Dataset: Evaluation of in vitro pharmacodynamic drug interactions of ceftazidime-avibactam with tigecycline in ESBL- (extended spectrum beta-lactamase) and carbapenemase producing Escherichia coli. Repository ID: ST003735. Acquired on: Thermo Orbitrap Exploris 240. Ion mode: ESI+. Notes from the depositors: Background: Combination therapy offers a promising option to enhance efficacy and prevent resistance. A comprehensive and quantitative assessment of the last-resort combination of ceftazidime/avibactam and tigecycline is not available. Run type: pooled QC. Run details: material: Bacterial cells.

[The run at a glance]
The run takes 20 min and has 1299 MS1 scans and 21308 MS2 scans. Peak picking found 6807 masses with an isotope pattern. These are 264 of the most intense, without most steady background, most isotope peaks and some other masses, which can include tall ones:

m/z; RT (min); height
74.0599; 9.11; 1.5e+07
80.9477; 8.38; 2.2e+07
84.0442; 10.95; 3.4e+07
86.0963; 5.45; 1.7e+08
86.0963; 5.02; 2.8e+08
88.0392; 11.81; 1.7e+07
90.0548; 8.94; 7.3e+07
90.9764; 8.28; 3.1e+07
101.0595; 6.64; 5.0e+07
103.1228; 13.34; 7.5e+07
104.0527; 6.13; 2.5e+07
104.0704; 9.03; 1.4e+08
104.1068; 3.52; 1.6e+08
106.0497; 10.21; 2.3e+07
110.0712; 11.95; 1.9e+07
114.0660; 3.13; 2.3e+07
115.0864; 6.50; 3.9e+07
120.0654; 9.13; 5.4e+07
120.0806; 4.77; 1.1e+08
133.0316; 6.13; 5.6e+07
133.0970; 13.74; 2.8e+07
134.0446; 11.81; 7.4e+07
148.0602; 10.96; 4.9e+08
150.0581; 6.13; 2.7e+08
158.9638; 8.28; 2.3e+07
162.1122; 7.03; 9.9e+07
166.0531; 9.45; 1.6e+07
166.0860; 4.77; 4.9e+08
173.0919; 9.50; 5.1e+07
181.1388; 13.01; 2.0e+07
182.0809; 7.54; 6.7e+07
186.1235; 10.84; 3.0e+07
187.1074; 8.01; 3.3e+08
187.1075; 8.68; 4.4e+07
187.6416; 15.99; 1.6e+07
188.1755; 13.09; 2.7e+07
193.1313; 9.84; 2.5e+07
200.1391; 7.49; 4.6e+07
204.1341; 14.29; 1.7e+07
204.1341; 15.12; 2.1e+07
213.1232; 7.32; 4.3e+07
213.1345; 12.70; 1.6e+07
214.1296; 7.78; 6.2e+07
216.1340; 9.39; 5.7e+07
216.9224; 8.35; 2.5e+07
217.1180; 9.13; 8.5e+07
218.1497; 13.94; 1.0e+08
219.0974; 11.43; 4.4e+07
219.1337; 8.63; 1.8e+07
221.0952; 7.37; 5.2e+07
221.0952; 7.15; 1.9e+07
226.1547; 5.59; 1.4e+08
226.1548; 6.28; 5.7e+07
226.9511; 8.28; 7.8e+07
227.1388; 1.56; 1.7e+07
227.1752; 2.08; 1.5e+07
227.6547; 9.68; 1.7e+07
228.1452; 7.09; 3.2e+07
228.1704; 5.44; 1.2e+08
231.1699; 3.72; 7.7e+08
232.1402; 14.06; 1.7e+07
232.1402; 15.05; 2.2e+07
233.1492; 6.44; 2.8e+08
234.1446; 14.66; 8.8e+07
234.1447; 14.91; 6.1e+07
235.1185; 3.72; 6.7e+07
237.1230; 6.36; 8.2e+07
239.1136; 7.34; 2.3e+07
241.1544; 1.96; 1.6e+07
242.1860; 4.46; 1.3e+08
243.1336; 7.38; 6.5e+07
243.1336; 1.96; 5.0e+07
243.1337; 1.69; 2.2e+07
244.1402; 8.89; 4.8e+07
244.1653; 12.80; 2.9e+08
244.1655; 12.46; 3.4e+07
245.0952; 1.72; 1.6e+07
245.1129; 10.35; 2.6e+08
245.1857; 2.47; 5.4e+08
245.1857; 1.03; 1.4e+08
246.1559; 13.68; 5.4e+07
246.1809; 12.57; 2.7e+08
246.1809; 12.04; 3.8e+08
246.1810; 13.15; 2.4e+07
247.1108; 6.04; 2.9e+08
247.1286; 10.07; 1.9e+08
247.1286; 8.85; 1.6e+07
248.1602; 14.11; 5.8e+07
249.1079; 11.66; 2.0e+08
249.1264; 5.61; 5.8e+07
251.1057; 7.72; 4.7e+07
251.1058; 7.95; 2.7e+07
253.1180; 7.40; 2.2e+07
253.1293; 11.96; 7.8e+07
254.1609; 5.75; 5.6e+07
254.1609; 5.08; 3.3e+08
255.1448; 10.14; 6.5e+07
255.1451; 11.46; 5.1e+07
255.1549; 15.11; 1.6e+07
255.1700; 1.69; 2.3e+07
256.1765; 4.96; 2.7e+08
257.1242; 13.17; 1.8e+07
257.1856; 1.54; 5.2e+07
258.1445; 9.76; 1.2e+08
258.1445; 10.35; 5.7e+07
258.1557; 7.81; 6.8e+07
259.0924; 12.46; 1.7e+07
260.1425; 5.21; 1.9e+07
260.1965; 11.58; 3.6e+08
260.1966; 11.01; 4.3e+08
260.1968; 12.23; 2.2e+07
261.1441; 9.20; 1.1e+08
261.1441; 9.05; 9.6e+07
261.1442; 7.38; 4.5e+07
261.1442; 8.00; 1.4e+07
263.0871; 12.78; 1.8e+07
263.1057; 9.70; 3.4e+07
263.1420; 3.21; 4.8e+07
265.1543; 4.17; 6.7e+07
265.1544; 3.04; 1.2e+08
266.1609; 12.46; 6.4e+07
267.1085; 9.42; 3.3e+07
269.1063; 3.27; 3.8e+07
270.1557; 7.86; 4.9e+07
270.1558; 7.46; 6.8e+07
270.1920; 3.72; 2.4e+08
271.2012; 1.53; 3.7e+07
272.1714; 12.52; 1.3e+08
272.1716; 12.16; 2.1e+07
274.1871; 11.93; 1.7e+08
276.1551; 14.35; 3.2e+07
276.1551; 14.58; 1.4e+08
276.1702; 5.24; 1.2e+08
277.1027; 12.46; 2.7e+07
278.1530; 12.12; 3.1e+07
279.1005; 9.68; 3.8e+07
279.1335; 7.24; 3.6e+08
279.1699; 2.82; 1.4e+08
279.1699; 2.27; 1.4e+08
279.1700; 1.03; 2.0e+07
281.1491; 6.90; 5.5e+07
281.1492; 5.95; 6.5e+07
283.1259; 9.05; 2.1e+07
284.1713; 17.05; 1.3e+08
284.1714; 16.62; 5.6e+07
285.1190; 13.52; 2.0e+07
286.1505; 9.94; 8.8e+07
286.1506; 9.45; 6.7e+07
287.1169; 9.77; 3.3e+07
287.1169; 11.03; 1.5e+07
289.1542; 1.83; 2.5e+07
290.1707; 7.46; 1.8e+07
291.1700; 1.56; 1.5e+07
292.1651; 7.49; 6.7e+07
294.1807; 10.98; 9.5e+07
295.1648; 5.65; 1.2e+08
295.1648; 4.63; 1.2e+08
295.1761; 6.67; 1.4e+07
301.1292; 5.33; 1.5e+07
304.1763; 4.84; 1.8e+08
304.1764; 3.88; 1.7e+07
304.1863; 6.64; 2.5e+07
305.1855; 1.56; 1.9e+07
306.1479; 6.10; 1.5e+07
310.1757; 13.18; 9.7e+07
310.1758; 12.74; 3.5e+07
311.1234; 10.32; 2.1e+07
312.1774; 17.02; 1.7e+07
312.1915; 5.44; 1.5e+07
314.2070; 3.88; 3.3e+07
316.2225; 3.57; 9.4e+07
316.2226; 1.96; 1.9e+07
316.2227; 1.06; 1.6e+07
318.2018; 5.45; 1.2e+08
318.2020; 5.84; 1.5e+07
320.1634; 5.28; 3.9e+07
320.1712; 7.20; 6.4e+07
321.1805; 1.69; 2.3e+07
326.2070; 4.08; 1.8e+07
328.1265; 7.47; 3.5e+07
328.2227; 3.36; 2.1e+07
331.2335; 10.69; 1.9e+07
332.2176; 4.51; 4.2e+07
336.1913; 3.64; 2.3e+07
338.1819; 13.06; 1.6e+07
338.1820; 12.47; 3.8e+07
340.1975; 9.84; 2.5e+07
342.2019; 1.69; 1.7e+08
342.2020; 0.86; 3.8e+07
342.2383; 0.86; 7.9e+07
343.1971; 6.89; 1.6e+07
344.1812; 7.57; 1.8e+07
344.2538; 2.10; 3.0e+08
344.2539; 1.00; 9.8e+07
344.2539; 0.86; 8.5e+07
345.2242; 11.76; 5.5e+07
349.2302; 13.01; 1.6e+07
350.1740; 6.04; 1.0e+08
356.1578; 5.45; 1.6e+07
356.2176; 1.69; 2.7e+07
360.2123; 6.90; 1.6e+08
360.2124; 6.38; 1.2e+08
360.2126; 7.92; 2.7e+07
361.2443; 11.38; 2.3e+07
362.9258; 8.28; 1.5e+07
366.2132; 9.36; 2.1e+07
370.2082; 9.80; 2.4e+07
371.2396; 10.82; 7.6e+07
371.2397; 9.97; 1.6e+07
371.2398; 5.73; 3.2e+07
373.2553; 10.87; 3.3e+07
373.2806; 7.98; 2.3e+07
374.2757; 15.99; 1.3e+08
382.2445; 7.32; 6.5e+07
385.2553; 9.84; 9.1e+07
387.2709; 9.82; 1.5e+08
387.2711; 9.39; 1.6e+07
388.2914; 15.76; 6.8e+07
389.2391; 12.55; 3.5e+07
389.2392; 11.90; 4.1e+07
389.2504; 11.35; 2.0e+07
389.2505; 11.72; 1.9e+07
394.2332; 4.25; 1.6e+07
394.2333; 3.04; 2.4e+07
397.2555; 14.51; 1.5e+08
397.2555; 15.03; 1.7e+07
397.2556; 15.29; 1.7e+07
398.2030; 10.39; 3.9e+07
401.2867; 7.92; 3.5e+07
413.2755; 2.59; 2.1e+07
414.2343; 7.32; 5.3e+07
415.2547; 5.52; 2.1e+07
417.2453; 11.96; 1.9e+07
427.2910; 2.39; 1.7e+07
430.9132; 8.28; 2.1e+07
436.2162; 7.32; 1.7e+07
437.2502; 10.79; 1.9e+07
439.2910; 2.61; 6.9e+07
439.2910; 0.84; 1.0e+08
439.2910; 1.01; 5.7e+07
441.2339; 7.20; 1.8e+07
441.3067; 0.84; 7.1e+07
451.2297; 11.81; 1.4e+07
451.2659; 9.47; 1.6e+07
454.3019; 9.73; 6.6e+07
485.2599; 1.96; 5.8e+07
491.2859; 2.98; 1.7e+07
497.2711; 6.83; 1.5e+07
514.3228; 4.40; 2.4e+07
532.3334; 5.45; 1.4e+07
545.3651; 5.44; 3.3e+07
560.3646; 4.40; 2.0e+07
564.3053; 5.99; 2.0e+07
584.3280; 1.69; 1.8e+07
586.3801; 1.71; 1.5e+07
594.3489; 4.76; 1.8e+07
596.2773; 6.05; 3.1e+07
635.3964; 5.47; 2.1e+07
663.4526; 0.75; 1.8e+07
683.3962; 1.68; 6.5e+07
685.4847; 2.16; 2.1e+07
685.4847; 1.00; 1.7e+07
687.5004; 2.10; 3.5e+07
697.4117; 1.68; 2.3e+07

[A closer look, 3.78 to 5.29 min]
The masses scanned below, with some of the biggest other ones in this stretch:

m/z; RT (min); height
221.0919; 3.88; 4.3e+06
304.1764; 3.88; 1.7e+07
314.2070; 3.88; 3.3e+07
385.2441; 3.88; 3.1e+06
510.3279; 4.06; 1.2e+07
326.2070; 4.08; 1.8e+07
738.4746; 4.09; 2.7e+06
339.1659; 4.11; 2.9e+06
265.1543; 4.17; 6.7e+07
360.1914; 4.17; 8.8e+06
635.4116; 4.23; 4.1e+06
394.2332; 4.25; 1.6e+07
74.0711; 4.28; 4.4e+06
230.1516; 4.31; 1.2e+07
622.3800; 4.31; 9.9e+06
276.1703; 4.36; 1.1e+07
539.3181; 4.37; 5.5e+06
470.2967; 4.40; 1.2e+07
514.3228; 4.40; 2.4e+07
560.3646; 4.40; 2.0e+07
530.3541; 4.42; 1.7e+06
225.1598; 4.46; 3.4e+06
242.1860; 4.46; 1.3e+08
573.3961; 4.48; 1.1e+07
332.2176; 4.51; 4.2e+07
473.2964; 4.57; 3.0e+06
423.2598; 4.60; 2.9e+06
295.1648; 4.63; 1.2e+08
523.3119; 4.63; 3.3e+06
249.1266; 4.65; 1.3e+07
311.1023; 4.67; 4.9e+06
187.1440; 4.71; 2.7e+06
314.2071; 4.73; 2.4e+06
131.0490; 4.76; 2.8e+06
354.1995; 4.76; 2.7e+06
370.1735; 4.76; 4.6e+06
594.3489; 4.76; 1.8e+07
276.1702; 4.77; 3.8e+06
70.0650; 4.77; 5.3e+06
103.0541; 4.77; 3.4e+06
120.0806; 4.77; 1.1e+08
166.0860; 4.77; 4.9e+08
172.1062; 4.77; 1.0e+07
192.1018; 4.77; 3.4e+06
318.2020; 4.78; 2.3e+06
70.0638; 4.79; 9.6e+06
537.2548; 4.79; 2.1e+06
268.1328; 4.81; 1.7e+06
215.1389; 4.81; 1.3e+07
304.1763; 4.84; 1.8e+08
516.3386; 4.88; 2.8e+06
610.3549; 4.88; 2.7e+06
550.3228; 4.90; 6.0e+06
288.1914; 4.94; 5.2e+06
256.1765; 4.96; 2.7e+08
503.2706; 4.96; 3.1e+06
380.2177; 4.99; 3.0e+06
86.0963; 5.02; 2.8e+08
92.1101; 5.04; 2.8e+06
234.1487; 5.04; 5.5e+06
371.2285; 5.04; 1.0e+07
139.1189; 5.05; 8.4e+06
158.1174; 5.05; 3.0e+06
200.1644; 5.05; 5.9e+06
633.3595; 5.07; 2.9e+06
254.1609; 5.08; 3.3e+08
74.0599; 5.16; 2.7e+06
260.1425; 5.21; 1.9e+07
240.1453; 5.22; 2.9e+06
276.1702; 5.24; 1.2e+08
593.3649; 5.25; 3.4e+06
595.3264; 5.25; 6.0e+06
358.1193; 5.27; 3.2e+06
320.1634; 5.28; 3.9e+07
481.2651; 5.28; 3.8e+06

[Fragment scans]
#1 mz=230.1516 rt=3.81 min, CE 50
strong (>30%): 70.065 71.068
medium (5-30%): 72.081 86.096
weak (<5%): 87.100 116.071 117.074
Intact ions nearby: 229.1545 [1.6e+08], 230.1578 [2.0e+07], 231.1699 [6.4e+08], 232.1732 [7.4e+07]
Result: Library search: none. No formula scored well. Small ions: 86.096 C5H12N+, 72.081 C4H10N+, 70.065 C4H8N+. Possible markers: 70.065 (proline immonium). The spectrum may be mixed.

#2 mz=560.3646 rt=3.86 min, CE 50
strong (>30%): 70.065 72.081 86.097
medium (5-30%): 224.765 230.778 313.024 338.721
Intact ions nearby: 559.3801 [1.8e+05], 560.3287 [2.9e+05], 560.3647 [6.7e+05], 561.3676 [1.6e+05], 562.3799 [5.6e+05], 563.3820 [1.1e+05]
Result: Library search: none. Ranked ion formulas (unconfirmed): C37H51ClNO+ 0.09. Small ions: 86.097 C5H12N+, 72.081 C4H10N+, 70.065 C4H8N+. Possible markers: 86.097 (leucine or isoleucine immonium), 70.065 (proline immonium).

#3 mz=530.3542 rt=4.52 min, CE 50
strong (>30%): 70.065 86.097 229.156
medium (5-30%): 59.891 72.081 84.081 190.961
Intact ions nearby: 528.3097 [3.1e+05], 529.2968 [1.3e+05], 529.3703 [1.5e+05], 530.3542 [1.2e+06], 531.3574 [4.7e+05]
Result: Tentative composition C25H48N5O7+. This spectrum alone may not be enough to confirm it.
Peak assignments: 86.097 = C5H12N+ | 84.081 = C5H10N+ | 72.081 = C4H10N+ | 70.065 = C4H8N+

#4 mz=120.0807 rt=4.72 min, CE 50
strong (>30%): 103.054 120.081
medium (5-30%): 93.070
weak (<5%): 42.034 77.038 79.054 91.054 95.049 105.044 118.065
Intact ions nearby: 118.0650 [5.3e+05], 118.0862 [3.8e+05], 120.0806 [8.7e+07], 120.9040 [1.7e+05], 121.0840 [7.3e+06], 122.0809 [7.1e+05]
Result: Composition C8H10N+; not identified further. Possibly formed in the source.
Peak assignments: 120.081 = precursor | 103.054 = C8H7+ | 93.070 = C7H9+ | 91.054 = C7H7+

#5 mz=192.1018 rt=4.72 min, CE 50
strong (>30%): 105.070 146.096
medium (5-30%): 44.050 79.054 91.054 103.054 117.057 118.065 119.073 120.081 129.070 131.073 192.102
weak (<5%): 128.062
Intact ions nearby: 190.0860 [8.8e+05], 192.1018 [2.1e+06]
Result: Composition C11H14NO2+; not identified further.
Peak assignments: 192.102 = precursor | 146.096 = C10H12N+ | 129.070 = C10H9+ | 120.081 = C8H10N+ | 119.073 = C8H9N+• | 118.065 = C8H8N+ | 105.070 = C8H9+ | 103.054 = C8H7+ | 91.054 = C7H7+ | 79.054 = C6H7+ | 44.050 = C2H6N+

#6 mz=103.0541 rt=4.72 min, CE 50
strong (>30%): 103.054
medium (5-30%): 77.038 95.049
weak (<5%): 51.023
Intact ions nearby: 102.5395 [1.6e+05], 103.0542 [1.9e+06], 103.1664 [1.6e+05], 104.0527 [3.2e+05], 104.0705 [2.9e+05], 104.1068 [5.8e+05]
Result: Appears at about the same time as scan 4, whose fragments include this mass, so it may be a piece broken off in the ion source. Going by this scan only: Composition C8H7+; not identified further.
Peak assignments: 103.054 = precursor | 77.038 = C6H5+

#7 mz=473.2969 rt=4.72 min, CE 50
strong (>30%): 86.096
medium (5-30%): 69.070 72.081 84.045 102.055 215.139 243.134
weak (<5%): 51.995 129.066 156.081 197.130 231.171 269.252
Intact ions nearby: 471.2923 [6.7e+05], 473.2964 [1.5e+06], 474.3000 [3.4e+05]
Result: Composition C22H41N4O7+; not identified further.
Peak assignments: 243.134 = C11H19N2O4+ | 215.139 = C10H19N2O3+ | 102.055 = C4H8NO2+ | 86.096 = C5H12N+ | 84.045 = C4H6NO+ | 72.081 = C4H10N+ | 69.070 = C5H9+

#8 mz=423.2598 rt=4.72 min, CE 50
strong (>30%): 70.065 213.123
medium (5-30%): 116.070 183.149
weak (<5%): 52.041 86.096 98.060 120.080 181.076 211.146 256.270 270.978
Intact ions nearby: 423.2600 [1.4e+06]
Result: C21H35N4O5+; most likely C21H34N4O5 as [M+H]+. No structure assigned.
Possible structures for C21H34N4O5 [M+H]+ (probability): CC(C)CC(NC(=O)C1CCCN1)C(=O)N1CCCC1C(=O)N1CCCC1C(=O)O (in silico) (7%) | CCC(C)C(NC(=O)C1CCCN1)C(=O)N1CCCC1C(=O)N1CCCC1C(=O)O (in silico) (6%) | not listed (87%)
Peak assignments: 213.123 = C10H17N2O3+ | 183.149 = C10H19N2O+ | 116.070 = C5H10NO2+ | 70.065 = C4H8N+

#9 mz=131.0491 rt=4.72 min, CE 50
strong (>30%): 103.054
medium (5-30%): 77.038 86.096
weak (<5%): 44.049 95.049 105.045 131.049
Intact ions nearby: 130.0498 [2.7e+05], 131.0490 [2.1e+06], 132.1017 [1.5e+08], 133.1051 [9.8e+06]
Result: Composition C9H7O+; not identified further.
Peak assignments: 131.049 = precursor | 103.054 = C8H7+ | 77.038 = C6H5+

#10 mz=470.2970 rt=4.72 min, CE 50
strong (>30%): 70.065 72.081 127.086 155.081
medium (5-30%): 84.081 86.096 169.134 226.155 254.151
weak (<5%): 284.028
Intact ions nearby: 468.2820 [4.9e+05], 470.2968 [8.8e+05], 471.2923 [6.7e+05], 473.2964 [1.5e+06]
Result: C22H40N5O6+; most likely C22H39N5O6 as [M+H]+. No structure assigned.
Possible structures for C22H39N5O6 [M+H]+ (probability): CC(C)C(NC(=O)C(NC(=O)C(NC(=O)C1CCCN1C(=O)CN)C(C)C)C(C)C)C(=O)O (in silico) (21%) | not listed (79%)
Peak assignments: 254.151 = C14H22O4+• | 226.155 = C11H20N3O2+ | 169.134 = C9H17N2O+ | 155.081 = C7H11N2O2+ | 127.086 = C6H11N2O+ | 86.096 = C5H12N+ | 84.081 = C5H10N+ | 72.081 = C4H10N+ | 70.065 = C4H8N+

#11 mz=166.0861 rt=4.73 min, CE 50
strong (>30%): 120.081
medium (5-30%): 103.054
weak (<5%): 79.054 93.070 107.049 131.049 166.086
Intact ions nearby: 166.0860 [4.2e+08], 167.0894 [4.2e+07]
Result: Putatively Phenylalanine (C9H11NO2, [M+H]+): NC(Cc1ccccc1)C(=O)O.
Peak assignments: 166.086 = precursor | 131.049 = C9H7O+ | 120.081 = C8H10N+ | 107.049 = C7H7O+ | 103.054 = C8H7+ | 93.070 = C7H9+ | 79.054 = C6H7+

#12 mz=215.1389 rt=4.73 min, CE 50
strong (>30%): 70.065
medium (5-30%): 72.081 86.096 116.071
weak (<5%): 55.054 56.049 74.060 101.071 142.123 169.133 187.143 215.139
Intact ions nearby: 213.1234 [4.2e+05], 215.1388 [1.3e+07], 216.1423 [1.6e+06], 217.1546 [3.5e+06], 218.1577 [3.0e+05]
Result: [M+H]+, C10H18N2O3, CC(C)C(NC(=O)C1CCCN1)C(=O)O, H-Pro-Val-OH [level 2].
Peak assignments: 215.139 = precursor | 187.143 = C9H19N2O2+ | 169.133 = C9H17N2O+ | 116.071 = C5H10NO2+ from *NC(C(=O)O)C(C)C | 86.096 = C5H12N+ | 74.060 = C3H8NO+ | 72.081 = C4H10N+ valine immonium | 70.065 = C4H8N+ pyrrolinium (proline/pyrrolidine immonium) | 55.054 = C4H7+

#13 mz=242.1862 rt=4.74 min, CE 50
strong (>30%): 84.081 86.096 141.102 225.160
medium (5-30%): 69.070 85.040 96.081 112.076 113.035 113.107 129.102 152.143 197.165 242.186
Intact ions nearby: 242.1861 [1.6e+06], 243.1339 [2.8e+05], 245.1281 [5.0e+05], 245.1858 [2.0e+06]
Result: C12H24N3O2+; most likely C12H23N3O2 as [M+H]+. No structure assigned.
Possible structures for C12H23N3O2 [M+H]+ (probability): 3-(4-aminobutyl)-6-(2-methylpropyl)piperazine-2,5-dione, CC(C)CC1NC(=O)C(CCCCN)NC1=O (34%) | 3-(4-aminobutyl)-6-[(2S)-butan-2-yl]piperazine-2,5-dione, CCC(C)C1NC(=O)C(CCCCN)NC1=O (in silico) (12%) | not listed (54%)
Peak assignments: 242.186 = precursor | 225.160 = C12H21N2O2+ | 197.165 = C11H21N2O+ | 152.143 = C10H18N+ | 141.102 = C7H13N2O+ | 129.102 = C6H13N2O+ | 113.107 = C6H13N2+ | 113.035 = C4H5N2O2+ | 112.076 = C6H10NO+ | 96.081 = C6H10N+ | 86.096 = C5H12N+ | 85.040 = C3H5N2O+ | 84.081 = C5H10N+ | 69.070 = C5H9+

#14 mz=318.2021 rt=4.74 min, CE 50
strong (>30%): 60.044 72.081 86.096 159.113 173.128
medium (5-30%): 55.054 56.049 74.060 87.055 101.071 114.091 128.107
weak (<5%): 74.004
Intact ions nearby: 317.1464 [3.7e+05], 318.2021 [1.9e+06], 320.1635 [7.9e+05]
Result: C14H28N3O5+; most likely C14H27N3O5 as [M+H]+. No structure assigned.
Possible structures for C14H27N3O5 [M+H]+ (probability): Ser-Val-Leu, CC(C)CC(NC(=O)C(NC(=O)C(N)CO)C(C)C)C(=O)O (12%) | Ser-Leu-Val, CC(C)CC(NC(=O)C(N)CO)C(=O)NC(C(=O)O)C(C)C (6%) | Ser-Val-Ile, CCC(C)C(NC(=O)C(NC(=O)C(N)CO)C(C)C)C(=O)O (4%) | not listed (78%)
Peak assignments: 173.128 = C8H17N2O2+ | 159.113 = C7H15N2O2+ | 128.107 = C7H14NO+ | 114.091 = C6H12NO+ | 101.071 = C4H9N2O+ | 87.055 = C3H7N2O+ | 86.096 = C5H12N+ | 74.060 = C3H8NO+ | 72.081 = C4H10N+ | 60.044 = C2H6NO+ | 56.049 = C3H6N+ | 55.054 = C4H7+

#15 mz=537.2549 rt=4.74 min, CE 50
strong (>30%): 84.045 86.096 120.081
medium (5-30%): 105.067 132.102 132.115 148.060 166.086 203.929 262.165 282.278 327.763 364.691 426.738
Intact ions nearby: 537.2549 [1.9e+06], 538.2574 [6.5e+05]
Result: C25H37N4O9+; most likely C25H36N4O9 as [M+H]+. No structure assigned.
Possible structures for C25H36N4O9 [M+H]+ (probability): CCC(C)C(NC(=O)C(CCC(=O)O)NC(=O)C(CCC(=O)O)NC(=O)C(N)Cc1ccccc1)C(=O)O (17%) | not listed (83%)
Peak assignments: 262.165 = C12H24NO5+ | 166.086 = C9H12NO2+ | 148.060 = C5H10NO4+ | 132.102 = C6H14NO2+ | 120.081 = C8H10N+ | 105.067 = C3H9N2O2+ | 86.096 = C5H12N+ | 84.045 = C4H6NO+

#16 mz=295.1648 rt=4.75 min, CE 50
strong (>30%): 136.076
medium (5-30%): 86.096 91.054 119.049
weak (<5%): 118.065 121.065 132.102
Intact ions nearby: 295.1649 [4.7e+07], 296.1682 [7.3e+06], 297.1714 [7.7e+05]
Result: H-Tyr-Leu-OH, CC(C)CC(NC(=O)C(N)Cc1ccc(O)cc1)C(=O)O or a close isomer (C15H22N2O4, [M+H]+).
Possible structures for C15H22N2O4 [M+H]+ (probability): H-Tyr-Leu-OH, CC(C)CC(NC(=O)C(N)Cc1ccc(O)cc1)C(=O)O (41%) | H-Tyr-Ile-OH, CCC(C)C(NC(=O)C(N)Cc1ccc(O)cc1)C(=O)O (9%) | not listed (50%)
Peak assignments: 136.076 = C8H10NO+ | 119.049 = C8H7O+ | 91.054 = C7H7+ | 86.096 = C5H12N+

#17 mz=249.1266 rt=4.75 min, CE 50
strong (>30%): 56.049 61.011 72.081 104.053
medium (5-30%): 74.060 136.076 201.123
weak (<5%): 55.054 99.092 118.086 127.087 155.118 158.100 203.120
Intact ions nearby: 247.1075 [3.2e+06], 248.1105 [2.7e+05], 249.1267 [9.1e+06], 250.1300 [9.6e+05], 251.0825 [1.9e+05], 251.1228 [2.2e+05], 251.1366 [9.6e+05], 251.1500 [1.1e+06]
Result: C10H20N2O3S, [M+H]+: met-val or an isomer (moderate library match). CSCCC(N)C(=O)NC(C(=O)O)C(C)C.
Peak assignments: 203.120 = C9H19N2OS+ | 201.123 = C9H17N2O3+ | 158.100 = C8H16NS+ | 155.118 = C8H15N2O+ | 136.076 = C8H10NO+ | 127.087 = C6H11N2O+ | 118.086 = C5H12NO2+ | 104.053 = C4H10NS+ | 74.060 = C3H8NO+ | 72.081 = C4H10N+ | 61.011 = C2H5S+ | 56.049 = C3H6N+ | 55.054 = C4H7+

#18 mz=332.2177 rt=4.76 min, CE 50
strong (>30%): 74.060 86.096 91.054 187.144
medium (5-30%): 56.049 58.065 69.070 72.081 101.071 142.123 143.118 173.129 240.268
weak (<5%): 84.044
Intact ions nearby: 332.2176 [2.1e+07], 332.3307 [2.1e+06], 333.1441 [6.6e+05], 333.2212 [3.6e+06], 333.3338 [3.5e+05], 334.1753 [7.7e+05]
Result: C15H30N3O5+; most likely C15H29N3O5 as [M+H]+. No structure assigned.
Possible structures for C15H29N3O5 [M+H]+ (probability): Ile-Thr-Val, CCC(C)C(N)C(=O)NC(C(=O)NC(C(=O)O)C(C)C)C(C)O (50%) | Leu-Thr-Val, CC(C)CC(N)C(=O)NC(C(=O)NC(C(=O)O)C(C)C)C(C)O (8%) | not listed (42%)
Peak assignments: 187.144 = C9H19N2O2+ | 173.129 = C8H17N2O2+ | 143.118 = C7H15N2O+ | 142.123 = C8H16NO+ | 101.071 = C4H9N2O+ | 91.054 = C7H7+ | 86.096 = C5H12N+ | 84.044 = C4H6NO+ | 74.060 = C3H8NO+ | 72.081 = C4H10N+ | 69.070 = C5H9+ | 58.065 = C3H8N+ | 56.049 = C3H6N+

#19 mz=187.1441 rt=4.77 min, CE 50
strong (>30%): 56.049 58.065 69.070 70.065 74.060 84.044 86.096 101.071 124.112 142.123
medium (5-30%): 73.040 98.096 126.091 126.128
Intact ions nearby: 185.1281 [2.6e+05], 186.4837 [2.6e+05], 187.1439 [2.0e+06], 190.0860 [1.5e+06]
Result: Composition C9H19N2O2+; not identified further.
Peak assignments: 142.123 = C8H16NO+ | 126.128 = C8H16N+ | 126.091 = C7H12NO+ | 124.112 = C8H14N+ | 101.071 = C4H9N2O+ | 98.096 = C6H12N+ | 86.096 = C5H12N+ | 84.044 = C4H6NO+ | 74.060 = C3H8NO+ | 73.040 = C2H5N2O+ | 70.065 = C4H8N+ | 69.070 = C5H9+ | 58.065 = C3H8N+ | 56.049 = C3H6N+

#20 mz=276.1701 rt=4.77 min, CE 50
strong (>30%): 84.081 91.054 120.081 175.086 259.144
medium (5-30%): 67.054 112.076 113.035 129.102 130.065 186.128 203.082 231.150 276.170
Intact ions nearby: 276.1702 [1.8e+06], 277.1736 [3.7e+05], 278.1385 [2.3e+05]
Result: C15H22N3O2+; most likely C15H21N3O2 as [M+H]+. No structure assigned. Class: Carboxylic acids and derivatives.
Possible structures for C15H21N3O2 [M+H]+ (probability): 3-(4-aminobutyl)-6-benzylpiperazine-2,5-dione, NCCCCC1NC(=O)C(Cc2ccccc2)NC1=O (17%) | CC(C)(N)CC1NC(=O)C(Cc2ccccc2)NC1=O (in silico) (5%) | not listed (78%)
Peak assignments: 276.170 = precursor | 259.144 = C15H19N2O2+ | 231.150 = C14H19N2O+ | 203.082 = C11H11N2O2+ | 186.128 = C13H16N+ | 175.086 = C10H11N2O+ | 130.065 = C9H8N+ | 129.102 = C6H13N2O+ | 120.081 = C8H10N+ | 113.035 = C4H5N2O2+ | 112.076 = C6H10NO+ | 91.054 = C7H7+ | 84.081 = C5H10N+ | 67.054 = C5H7+

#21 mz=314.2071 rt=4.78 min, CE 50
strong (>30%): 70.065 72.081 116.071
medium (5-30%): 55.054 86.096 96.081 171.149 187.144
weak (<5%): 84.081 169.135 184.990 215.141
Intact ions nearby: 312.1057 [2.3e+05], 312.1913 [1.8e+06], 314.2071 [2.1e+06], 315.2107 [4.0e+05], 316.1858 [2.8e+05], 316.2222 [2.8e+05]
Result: C15H28N3O4+; most likely C15H27N3O4 as [M+H]+. No structure assigned. Class: Carboxylic acids and derivatives.
Possible structures for C15H27N3O4 [M+H]+ (probability): Val-Val-Pro, CC(C)C(N)C(=O)NC(C(=O)N1CCCC1C(=O)O)C(C)C (45%) | not listed (55%)
Peak assignments: 187.144 = C9H19N2O2+ | 171.149 = C9H19N2O+ | 116.071 = C5H10NO2+ | 96.081 = C6H10N+ | 86.096 = C5H12N+ | 72.081 = C4H10N+ | 70.065 = C4H8N+ | 55.054 = C4H7+

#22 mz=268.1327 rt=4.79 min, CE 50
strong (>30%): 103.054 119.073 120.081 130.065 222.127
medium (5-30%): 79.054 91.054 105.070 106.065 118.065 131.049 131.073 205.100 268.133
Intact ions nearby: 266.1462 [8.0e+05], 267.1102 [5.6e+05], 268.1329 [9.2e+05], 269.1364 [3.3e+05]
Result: Composition C17H18NO2+; not identified further.
Possible structures (probability): O=C(O)C(Cc1ccccc1)NCC(O)c1ccccc1 as [M+H-H2O]+ (in silico) (17%) | 2-(1,3-dihydroisoindol-2-yl)-3-phenylpropanoic acid, O=C(O)C(Cc1ccccc1)N1Cc2ccccc2C1 as [M+H]+ (9%) | not listed (74%)
Peak assignments: 268.133 = precursor | 222.127 = C16H16N+ | 205.100 = C16H13+ | 131.073 = C9H9N+• | 131.049 = C9H7O+ | 130.065 = C9H8N+ | 120.081 = C8H10N+ | 119.073 = C8H9N+• | 118.065 = C8H8N+ | 106.065 = C7H8N+ | 105.070 = C8H9+ | 103.054 = C8H7+ | 91.054 = C7H7+ | 79.054 = C6H7+

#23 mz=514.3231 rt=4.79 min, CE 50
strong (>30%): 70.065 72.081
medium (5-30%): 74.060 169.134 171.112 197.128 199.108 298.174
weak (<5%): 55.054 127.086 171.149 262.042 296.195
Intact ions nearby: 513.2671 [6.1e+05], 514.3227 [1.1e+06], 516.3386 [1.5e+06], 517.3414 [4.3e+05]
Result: C24H44N5O7+; most likely C24H43N5O7 as [M+H]+. No structure assigned.
Possible structures for C24H43N5O7 [M+H]+ (probability): CC(C)C(NC(=O)C(NC(=O)C(NC(=O)C1CCCN1C(=O)C(N)C(C)O)C(C)C)C(C)C)C(=O)O (in silico) (22%) | not listed (78%)
Peak assignments: 199.108 = C9H15N2O3+ | 197.128 = C10H17N2O2+ | 171.149 = C9H19N2O+ | 171.112 = C8H15N2O2+ | 169.134 = C9H17N2O+ | 74.060 = C3H8NO+ | 72.081 = C4H10N+ | 70.065 = C4H8N+ | 55.054 = C4H7+

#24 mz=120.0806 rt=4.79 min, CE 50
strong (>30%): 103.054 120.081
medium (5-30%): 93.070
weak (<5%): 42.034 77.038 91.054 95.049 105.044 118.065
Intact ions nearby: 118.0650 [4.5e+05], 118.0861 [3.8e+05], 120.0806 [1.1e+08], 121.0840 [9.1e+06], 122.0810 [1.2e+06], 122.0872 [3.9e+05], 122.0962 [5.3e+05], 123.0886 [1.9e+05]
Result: Comes out with scan 11, which has this ion among its fragments, so it may be a piece formed before the scan. Going by this scan only: Composition C8H10N+; not identified further.
Peak assignments: 120.081 = precursor | 103.054 = C8H7+ | 93.070 = C7H9+ | 91.054 = C7H7+

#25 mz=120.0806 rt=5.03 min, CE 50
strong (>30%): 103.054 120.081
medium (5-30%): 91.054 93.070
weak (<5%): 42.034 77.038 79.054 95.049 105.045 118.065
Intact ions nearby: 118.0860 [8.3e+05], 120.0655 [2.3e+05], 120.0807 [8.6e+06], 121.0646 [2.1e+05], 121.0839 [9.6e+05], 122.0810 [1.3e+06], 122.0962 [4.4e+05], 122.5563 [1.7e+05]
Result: This mass peaks at the same time as that of scan 11, which has this ion among its fragments, so it may be a piece formed before the scan. From this scan alone: Composition C8H10N+; not identified further. Possibly formed in the source.
Peak assignments: 120.081 = precursor | 103.054 = C8H7+ | 93.070 = C7H9+ | 91.054 = C7H7+ | 77.038 = C6H5+

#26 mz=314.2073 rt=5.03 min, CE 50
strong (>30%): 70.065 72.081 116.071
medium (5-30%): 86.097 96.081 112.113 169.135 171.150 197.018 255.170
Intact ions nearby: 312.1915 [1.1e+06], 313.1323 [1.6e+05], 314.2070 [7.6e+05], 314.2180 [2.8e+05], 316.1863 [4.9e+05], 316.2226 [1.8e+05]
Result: C15H28N3O4+; most likely C15H27N3O4 as [M+H]+. No structure assigned.
Possible structures for C15H27N3O4 [M+H]+ (probability): Val-Val-Pro, CC(C)C(N)C(=O)NC(C(=O)N1CCCC1C(=O)O)C(C)C (45%) | not listed (55%)
Peak assignments: 255.170 = C13H23N2O3+ | 171.150 = C9H19N2O+ | 116.071 = C5H10NO2+ | 112.113 = C7H14N+ | 96.081 = C6H10N+ | 86.097 = C5H12N+ | 72.081 = C4H10N+ | 70.065 = C4H8N+

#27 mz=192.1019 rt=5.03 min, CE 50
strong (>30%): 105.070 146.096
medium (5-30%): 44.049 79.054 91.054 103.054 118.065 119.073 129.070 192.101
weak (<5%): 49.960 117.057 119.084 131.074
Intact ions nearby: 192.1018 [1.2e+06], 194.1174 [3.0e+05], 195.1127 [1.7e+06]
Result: Composition C11H14NO2+; not identified further.
Peak assignments: 192.101 = precursor | 146.096 = C10H12N+ | 129.070 = C10H9+ | 119.073 = C8H9N+• | 118.065 = C8H8N+ | 105.070 = C8H9+ | 103.054 = C8H7+ | 91.054 = C7H7+ | 79.054 = C6H7+ | 44.049 = C2H6N+

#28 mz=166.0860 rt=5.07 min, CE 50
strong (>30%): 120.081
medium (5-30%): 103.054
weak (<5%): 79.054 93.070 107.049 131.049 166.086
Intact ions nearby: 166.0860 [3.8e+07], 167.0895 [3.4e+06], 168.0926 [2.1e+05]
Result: Level 2: Phenylalanine | C9H11NO2 | [M+H]+ | NC(Cc1ccccc1)C(=O)O.
Peak assignments: 166.086 = precursor | 131.049 = C9H7O+ | 120.081 = C8H10N+ | 107.049 = C7H7O+ | 103.054 = C8H7+ | 93.070 = C7H9+ | 79.054 = C6H7+

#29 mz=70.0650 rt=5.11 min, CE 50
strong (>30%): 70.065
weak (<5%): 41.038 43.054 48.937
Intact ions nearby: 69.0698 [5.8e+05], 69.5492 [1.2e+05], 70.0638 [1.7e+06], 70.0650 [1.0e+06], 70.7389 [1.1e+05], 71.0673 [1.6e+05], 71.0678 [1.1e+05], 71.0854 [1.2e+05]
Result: Composition C4H8N+; not identified further.
Peak assignments: 70.065 = precursor | 43.054 = C3H7+ | 41.038 = C3H5+

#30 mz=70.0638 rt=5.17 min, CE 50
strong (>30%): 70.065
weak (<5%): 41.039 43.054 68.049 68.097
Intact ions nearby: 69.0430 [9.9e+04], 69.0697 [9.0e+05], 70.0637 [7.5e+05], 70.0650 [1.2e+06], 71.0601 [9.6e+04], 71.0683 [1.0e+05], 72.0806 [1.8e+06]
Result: Tentative composition C4H8N+.
Peak assignments: 70.065 = precursor | 43.054 = C3H7+ | 41.039 = C3H5+

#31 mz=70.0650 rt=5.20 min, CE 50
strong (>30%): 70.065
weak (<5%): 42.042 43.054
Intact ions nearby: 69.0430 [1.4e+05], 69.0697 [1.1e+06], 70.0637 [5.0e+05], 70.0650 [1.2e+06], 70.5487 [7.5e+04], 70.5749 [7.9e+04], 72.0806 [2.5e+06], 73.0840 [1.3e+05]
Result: Composition C4H8N+; not identified further.
Peak assignments: 70.065 = precursor | 43.054 = C3H7+

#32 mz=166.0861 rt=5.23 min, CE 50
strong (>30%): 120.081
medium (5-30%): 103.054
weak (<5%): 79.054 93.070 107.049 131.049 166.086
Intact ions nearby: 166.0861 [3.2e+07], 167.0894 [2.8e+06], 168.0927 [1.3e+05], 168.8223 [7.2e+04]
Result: [M+H]+, C9H11NO2, NC(Cc1ccccc1)C(=O)O, Phenylalanine [level 2].
Peak assignments: 166.086 = precursor | 131.049 = C9H7O+ | 120.081 = C8H10N+ | 107.049 = C7H7O+ | 103.054 = C8H7+ | 93.070 = C7H9+ | 79.054 = C6H7+

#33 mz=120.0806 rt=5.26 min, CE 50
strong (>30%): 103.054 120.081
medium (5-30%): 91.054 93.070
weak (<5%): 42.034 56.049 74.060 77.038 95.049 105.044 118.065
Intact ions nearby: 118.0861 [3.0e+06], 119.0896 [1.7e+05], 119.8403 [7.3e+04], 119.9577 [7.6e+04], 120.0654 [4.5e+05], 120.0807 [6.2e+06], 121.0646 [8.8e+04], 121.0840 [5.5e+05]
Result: This mass peaks at the same time as that of scan 11, which has this ion among its fragments, so it may be a piece formed before the scan. Going by this scan only: Composition C8H10N+; not identified further.
Peak assignments: 120.081 = precursor | 103.054 = C8H7+ | 93.070 = C7H9+ | 91.054 = C7H7+ | 77.038 = C6H5+

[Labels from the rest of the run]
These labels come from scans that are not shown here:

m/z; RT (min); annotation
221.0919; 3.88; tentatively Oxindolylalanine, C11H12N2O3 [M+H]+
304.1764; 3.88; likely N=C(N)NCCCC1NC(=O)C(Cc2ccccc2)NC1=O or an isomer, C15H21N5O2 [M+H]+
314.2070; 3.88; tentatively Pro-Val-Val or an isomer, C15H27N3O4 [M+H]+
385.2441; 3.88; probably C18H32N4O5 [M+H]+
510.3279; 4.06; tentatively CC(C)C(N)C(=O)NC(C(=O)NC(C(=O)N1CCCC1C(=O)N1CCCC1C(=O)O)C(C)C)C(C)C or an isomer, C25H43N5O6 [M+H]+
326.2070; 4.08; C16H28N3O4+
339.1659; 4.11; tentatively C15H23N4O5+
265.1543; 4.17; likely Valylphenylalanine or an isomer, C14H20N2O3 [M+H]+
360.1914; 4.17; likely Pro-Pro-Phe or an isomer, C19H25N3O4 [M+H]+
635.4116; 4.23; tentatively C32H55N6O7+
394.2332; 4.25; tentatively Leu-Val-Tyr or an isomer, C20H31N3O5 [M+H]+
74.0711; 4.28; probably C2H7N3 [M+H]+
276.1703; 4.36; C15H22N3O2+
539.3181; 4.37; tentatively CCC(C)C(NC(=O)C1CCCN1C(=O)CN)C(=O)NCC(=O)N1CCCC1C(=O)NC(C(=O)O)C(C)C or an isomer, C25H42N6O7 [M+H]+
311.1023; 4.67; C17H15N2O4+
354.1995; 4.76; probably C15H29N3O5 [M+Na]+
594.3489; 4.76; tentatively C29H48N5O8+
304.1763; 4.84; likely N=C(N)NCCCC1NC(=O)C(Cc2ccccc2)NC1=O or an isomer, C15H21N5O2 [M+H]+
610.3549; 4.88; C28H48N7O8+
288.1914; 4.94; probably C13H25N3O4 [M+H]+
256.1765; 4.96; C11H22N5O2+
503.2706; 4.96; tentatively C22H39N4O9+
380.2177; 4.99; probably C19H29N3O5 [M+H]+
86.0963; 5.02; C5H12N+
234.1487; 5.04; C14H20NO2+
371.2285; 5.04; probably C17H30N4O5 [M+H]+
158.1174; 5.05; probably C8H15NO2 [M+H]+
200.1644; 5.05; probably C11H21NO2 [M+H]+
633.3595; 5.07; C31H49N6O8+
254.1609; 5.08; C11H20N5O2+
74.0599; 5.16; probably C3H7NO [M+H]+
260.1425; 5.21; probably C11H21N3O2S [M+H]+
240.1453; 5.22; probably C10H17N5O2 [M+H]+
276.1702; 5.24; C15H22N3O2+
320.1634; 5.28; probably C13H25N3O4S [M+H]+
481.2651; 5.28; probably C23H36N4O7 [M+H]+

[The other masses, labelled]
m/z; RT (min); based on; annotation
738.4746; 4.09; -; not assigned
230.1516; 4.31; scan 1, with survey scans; probably an isotope peak of 229.1543
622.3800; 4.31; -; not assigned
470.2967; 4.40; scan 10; probably C22H39N5O6 [M+H]+
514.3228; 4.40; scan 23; probably C24H43N5O7 [M+H]+
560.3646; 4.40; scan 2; not assigned
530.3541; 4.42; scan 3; tentatively C25H48N5O7+
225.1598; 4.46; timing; probably [M+H-NH3]+ of the molecule that gives 242.1860 (C12H23N3O2)
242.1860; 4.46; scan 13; probably C12H23N3O2 [M+H]+
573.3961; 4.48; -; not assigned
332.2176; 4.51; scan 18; probably C15H29N3O5 [M+H]+
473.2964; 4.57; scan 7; C22H41N4O7+
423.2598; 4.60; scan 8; probably C21H34N4O5 [M+H]+
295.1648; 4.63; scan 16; H-Tyr-Leu-OH or an isomer, C15H22N2O4 [M+H]+
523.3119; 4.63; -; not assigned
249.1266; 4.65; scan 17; tentatively met-val or an isomer, C10H20N2O3S [M+H]+
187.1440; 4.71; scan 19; C9H19N2O2+
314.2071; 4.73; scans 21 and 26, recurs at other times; probably C15H27N3O4 [M+H]+ (perhaps background, or a peak's tail)
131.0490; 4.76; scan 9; C9H7O+
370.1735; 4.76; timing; probably [M+K]+ of the molecule that gives 354.1995 (C15H29N3O5)
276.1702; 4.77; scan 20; probably C15H21N3O2 [M+H]+
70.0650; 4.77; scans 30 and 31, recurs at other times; tentatively C4H8N+ (perhaps background, or a peak's tail)
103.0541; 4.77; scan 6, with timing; C8H7+, probably an in-source fragment of the molecule that gives 166.0860 (putatively Phenylalanine)
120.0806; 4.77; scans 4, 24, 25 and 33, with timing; C8H10N+, probably an in-source fragment of the molecule that gives 166.0860 (putatively Phenylalanine)
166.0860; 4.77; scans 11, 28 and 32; putatively Phenylalanine, C9H11NO2 [M+H]+
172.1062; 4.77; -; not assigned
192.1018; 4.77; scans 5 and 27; C11H14NO2+
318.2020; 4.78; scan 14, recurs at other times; probably C14H27N3O5 [M+H]+ (perhaps background, or a peak's tail)
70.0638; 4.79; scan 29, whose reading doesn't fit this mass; not assigned
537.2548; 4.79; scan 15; probably C25H36N4O9 [M+H]+
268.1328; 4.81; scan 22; C17H18NO2+
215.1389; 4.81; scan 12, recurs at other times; putatively H-Pro-Val-OH, C10H18N2O3 [M+H]+ (perhaps background, or a peak's tail)
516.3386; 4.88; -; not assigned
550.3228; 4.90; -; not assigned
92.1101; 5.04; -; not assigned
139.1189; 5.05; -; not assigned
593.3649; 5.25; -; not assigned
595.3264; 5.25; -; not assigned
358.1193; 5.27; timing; probably [M+K]+ of the molecule that gives 320.1634 (C13H25N3O4S)

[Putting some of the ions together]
- At 4.46 min, 2 masses probably come from one molecule, C12H23N3O2: 242.1860 [M+H]+ and 225.1598 [M+H-NH3]+.
- At 4.76 min, 2 masses probably come from one molecule, C15H29N3O5: 354.1995 [M+Na]+ and 370.1735 [M+K]+.
- At 4.77 min, 3 masses probably come from one molecule, putatively Phenylalanine (C9H11NO2): 166.0860 [M+H]+, 103.0541 fragment and 120.0806 fragment.
- At 5.28 min, 2 masses probably come from one molecule, C13H25N3O4S: 320.1634 [M+H]+ and 358.1193 [M+K]+.